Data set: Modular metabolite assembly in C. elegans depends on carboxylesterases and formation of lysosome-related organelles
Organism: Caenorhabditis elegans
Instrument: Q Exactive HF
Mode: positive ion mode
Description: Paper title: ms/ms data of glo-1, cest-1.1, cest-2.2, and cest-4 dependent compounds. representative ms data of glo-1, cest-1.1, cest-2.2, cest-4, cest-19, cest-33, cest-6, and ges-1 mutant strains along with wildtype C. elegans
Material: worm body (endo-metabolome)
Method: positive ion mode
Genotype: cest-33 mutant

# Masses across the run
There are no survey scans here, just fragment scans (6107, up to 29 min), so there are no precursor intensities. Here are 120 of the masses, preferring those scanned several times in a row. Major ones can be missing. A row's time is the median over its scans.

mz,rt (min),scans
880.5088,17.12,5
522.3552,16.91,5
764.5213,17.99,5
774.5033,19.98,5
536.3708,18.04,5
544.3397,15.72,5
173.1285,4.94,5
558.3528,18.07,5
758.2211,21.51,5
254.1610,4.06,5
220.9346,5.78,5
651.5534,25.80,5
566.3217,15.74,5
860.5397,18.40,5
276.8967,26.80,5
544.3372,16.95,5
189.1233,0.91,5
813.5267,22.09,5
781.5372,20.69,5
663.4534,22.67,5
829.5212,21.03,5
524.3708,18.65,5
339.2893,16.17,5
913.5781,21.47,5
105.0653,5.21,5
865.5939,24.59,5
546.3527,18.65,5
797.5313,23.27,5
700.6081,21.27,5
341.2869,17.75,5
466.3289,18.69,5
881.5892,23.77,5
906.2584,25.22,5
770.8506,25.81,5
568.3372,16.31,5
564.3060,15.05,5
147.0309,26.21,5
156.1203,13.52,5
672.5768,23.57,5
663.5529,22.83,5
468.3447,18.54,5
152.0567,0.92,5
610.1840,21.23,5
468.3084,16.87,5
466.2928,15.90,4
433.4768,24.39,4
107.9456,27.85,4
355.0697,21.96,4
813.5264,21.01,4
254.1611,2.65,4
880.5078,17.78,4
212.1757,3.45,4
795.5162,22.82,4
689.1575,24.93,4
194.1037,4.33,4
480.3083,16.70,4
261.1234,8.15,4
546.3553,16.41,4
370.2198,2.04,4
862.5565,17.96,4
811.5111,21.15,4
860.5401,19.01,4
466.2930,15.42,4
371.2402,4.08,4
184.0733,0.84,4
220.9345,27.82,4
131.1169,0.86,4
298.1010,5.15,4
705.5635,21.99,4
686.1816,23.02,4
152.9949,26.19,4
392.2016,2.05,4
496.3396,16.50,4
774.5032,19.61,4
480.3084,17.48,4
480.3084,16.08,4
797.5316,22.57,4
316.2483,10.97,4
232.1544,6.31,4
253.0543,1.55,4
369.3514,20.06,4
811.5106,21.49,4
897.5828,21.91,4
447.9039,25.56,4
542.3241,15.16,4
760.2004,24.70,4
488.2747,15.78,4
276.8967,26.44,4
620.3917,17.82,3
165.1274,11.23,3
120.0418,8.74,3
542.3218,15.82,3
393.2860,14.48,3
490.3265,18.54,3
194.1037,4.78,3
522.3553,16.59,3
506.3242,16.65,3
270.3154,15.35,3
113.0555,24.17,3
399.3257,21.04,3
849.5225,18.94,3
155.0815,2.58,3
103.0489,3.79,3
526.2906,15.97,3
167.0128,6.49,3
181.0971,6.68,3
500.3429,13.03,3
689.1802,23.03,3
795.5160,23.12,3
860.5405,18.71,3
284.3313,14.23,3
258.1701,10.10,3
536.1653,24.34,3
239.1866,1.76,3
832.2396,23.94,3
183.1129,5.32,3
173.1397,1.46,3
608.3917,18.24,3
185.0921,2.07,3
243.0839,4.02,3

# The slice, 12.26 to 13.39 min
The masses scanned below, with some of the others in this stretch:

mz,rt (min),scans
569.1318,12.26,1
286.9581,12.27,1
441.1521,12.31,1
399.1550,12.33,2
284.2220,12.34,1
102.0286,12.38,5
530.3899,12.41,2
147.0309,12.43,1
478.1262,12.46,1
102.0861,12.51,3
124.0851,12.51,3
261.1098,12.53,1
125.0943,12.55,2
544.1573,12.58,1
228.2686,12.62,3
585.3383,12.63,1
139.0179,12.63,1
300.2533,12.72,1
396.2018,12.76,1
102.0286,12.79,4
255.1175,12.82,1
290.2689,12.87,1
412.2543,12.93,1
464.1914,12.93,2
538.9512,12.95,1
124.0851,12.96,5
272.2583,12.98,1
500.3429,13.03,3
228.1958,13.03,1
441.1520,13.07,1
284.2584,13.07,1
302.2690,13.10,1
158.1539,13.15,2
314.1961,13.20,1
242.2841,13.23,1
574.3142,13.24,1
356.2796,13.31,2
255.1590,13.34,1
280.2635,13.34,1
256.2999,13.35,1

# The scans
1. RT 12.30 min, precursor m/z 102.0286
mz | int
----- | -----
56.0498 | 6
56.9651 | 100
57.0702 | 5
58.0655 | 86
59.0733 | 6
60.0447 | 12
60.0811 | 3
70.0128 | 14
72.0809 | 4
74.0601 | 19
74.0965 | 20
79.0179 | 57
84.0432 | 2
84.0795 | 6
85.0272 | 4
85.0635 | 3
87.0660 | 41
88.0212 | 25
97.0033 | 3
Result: Formula: undetermined. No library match.

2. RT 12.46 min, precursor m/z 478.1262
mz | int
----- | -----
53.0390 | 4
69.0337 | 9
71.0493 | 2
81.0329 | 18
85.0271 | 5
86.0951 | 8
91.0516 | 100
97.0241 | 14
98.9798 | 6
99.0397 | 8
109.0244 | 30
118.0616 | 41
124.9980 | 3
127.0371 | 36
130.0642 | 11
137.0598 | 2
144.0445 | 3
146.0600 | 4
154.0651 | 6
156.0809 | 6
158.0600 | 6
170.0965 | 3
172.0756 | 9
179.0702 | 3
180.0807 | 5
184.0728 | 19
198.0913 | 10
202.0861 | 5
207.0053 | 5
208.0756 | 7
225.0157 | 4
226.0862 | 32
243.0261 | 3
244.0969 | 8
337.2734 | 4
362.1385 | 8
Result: Likely formula C22H24NO9P ([M+H]+, ion C22H25NO9P+).

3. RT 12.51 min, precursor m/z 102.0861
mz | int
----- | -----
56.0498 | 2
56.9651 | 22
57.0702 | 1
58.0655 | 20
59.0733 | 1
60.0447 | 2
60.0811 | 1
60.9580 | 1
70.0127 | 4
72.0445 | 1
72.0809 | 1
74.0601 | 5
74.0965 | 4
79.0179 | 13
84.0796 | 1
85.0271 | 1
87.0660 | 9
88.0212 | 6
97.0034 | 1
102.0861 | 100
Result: Formula: undetermined. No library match.

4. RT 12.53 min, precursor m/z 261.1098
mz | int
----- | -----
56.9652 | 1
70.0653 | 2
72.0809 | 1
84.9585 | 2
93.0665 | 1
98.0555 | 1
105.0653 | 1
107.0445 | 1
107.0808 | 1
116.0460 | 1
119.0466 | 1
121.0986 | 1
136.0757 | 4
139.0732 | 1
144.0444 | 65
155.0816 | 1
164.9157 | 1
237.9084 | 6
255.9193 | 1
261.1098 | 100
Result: Best ion formula, uncertain: C13H18NaO4+. The call may need more than this one scan.

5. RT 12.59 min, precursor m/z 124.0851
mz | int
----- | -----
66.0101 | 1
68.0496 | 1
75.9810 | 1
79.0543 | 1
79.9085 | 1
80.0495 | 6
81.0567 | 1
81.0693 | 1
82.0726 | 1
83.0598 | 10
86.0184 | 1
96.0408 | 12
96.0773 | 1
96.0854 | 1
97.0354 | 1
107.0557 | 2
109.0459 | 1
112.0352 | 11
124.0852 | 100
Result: Fragments with one fitting formula: 83.0598 C4H7N2+, 81.0693 C6H9+, 80.0495 C5H6N+, 79.0543 C6H7+, 68.0496 C4H6N+. Formula: undetermined. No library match.

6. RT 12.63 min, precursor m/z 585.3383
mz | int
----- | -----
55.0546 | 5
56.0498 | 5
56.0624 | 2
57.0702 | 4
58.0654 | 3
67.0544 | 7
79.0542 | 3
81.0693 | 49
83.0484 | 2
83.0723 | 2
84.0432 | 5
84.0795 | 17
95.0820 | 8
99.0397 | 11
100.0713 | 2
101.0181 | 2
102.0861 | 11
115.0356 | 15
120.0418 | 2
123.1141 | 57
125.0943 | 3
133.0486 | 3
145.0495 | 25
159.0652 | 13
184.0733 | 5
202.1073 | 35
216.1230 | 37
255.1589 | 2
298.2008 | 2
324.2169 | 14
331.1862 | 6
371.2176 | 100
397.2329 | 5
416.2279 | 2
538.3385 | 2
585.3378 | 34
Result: Best ion formula, uncertain: C29H49N2O10+.

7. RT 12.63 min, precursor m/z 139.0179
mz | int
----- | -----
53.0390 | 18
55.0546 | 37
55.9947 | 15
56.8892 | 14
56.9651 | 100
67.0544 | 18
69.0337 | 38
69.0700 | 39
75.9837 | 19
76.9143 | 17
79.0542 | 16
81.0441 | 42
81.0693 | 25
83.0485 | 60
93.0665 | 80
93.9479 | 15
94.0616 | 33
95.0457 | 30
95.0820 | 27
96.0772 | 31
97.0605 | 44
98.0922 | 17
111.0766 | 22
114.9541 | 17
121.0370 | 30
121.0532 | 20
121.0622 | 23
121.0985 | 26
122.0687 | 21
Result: Formula: undetermined. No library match.

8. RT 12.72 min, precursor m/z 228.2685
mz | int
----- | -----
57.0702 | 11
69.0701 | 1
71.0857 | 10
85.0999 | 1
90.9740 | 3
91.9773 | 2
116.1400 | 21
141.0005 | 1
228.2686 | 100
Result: Best ion formula, uncertain: C15H34N+. The call may need more than this one scan.

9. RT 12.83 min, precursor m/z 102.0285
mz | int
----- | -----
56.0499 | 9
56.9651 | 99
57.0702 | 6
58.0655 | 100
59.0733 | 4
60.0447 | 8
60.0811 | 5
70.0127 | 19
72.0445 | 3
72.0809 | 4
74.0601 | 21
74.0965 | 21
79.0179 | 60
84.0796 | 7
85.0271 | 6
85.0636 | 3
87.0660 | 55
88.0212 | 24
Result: Formula: undetermined. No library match.

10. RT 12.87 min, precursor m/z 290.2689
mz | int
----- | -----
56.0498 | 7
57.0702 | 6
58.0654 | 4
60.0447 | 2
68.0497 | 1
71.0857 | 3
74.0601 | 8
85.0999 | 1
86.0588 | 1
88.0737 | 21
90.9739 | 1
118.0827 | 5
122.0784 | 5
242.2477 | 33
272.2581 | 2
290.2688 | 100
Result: Likely formula C16H35NO3 ([M+H]+, ion C16H36NO3+).

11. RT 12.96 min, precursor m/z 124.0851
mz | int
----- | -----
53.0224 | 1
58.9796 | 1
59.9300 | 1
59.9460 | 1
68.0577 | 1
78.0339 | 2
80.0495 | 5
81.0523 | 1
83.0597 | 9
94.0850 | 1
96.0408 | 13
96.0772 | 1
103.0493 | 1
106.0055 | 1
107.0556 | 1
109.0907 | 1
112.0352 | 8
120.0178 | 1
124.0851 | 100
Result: Fragments with one fitting formula: 83.0597 C4H7N2+, 80.0495 C5H6N+, 78.0339 C5H4N+. Formula: undetermined. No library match.

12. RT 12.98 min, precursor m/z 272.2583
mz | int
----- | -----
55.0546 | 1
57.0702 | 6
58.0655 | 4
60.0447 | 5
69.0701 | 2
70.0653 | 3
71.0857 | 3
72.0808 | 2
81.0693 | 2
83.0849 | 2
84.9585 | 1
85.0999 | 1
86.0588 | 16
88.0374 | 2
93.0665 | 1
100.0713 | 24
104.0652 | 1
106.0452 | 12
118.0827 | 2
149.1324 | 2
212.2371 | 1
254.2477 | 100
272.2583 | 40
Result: Likely formula C16H33NO2 ([M+H]+, ion C16H34NO2+).

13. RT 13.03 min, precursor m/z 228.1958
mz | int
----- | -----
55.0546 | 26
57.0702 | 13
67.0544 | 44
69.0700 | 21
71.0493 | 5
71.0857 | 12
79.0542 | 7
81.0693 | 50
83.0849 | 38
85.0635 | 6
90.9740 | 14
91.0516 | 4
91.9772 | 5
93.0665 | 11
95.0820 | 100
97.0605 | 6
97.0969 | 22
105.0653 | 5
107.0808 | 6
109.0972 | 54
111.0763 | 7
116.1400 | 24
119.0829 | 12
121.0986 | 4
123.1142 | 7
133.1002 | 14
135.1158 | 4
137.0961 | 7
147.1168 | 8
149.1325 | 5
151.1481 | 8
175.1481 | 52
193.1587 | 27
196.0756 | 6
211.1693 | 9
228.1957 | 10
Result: The ion is C13H26NO2+. Class: Fatty Acyls.
Annotated peaks: 228.1957: C13H26NO2+ precursor | 193.1587: C13H21O+ | 175.1481: C13H19+ | 151.1481: C11H19+ | 149.1325: C11H17+ | 147.1168: C11H15+ | 135.1158: C10H15+ | 133.1002: C10H13+ | 85.0635: C5H9O+ | 83.0849: C6H11+ | 81.0693: C6H9+ | 79.0542: C6H7+ | 71.0857: C5H11+ | 71.0493: C4H7O+ | 69.0700: C5H9+ | 67.0544: C5H7+ | 57.0702: C4H9+ | 55.0546: C4H7+

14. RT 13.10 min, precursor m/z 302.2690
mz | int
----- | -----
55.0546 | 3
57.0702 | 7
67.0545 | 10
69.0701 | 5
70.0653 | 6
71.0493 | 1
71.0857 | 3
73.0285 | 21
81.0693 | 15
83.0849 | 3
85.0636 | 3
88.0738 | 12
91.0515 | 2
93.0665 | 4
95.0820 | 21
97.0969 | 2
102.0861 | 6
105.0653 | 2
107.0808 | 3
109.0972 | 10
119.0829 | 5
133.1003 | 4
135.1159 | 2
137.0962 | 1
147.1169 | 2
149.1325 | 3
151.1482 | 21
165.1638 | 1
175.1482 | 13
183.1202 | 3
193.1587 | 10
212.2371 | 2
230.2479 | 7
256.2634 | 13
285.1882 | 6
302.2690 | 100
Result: The ion is C17H36NO3+. This scan alone may not settle the call.

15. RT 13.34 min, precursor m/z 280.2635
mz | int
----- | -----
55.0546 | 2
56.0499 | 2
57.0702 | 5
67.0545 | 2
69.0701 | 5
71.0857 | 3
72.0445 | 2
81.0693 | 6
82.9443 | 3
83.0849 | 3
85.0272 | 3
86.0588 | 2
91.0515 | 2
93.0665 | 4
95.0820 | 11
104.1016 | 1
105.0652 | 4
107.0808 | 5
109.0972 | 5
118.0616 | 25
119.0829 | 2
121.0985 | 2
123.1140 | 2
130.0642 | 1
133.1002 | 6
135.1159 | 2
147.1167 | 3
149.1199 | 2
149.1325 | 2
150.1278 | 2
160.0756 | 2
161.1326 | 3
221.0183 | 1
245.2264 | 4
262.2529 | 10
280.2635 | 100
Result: Mass differences fit H2O + NH3 to 245.2264. Fragments with one fitting formula: 135.1159 C10H15+, 83.0849 C6H11+, 81.0693 C6H9+, 72.0445 C3H6NO+. Formula: undetermined. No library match.

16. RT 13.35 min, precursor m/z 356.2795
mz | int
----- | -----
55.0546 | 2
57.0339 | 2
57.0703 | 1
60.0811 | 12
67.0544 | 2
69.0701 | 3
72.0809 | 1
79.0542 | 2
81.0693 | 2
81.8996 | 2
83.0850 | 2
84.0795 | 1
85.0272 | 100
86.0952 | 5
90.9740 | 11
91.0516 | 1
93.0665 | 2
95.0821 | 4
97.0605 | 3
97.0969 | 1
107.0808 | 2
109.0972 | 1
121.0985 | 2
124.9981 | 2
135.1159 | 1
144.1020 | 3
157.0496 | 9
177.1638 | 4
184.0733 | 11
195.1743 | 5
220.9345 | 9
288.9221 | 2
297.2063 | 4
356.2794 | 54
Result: [M+H]+ of CAR 13:1, C20H37NO4 (rule-based lipid annotation). The chain is known only by its carbons and double bonds.
Annotated peaks: 356.2794: C20H38NO4+ precursor | 195.1743: C13H23O+ | 177.1638: C13H21+ | 157.0496: C7H9O4+ | 86.0952: C5H12N+ | 85.0272: C4H5O2+ | 60.0811: C3H10N+

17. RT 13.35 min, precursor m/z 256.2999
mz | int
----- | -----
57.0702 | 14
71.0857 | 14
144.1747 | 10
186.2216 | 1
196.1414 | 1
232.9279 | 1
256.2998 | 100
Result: The ion is C17H38N+.
Annotated peaks: 256.2998: C17H38N+ precursor | 186.2216: C12H28N+ | 144.1747: C9H22N+ | 71.0857: C5H11+ | 57.0702: C4H9+

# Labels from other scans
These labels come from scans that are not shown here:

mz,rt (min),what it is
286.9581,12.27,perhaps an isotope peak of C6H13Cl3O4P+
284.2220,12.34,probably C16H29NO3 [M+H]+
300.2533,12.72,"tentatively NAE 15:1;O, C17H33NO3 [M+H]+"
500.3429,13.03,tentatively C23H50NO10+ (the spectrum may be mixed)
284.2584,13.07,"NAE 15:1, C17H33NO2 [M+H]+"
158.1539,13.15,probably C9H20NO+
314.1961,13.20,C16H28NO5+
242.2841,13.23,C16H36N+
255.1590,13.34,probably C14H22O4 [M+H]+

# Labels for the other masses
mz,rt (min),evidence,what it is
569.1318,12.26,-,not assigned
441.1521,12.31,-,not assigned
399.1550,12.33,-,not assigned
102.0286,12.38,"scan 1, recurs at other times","not assigned (perhaps background, or a peak's tail)"
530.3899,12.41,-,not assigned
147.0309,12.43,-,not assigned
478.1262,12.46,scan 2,probably C22H24NO9P [M+H]+
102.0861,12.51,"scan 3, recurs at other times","not assigned (perhaps background, or a peak's tail)"
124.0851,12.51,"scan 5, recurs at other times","not assigned (perhaps background, or a peak's tail)"
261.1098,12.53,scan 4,tentatively C13H18NaO4+
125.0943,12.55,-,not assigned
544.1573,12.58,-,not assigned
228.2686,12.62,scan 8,tentatively C15H34N+
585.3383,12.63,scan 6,tentatively C29H49N2O10+
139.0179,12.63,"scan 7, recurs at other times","not assigned (perhaps background, or a peak's tail)"
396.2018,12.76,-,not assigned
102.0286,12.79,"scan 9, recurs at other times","not assigned (perhaps background, or a peak's tail)"
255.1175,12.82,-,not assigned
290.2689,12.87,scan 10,probably C16H35NO3 [M+H]+
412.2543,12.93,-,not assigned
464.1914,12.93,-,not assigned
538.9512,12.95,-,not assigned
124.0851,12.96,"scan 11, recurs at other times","not assigned (perhaps background, or a peak's tail)"
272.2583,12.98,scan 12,probably C16H33NO2 [M+H]+
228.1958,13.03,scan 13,C13H26NO2+
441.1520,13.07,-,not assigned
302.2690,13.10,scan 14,probably C17H36NO3+
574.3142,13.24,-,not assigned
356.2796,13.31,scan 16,"CAR 13:1, C20H37NO4 [M+H]+"
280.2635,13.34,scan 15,not assigned
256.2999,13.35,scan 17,C17H38N+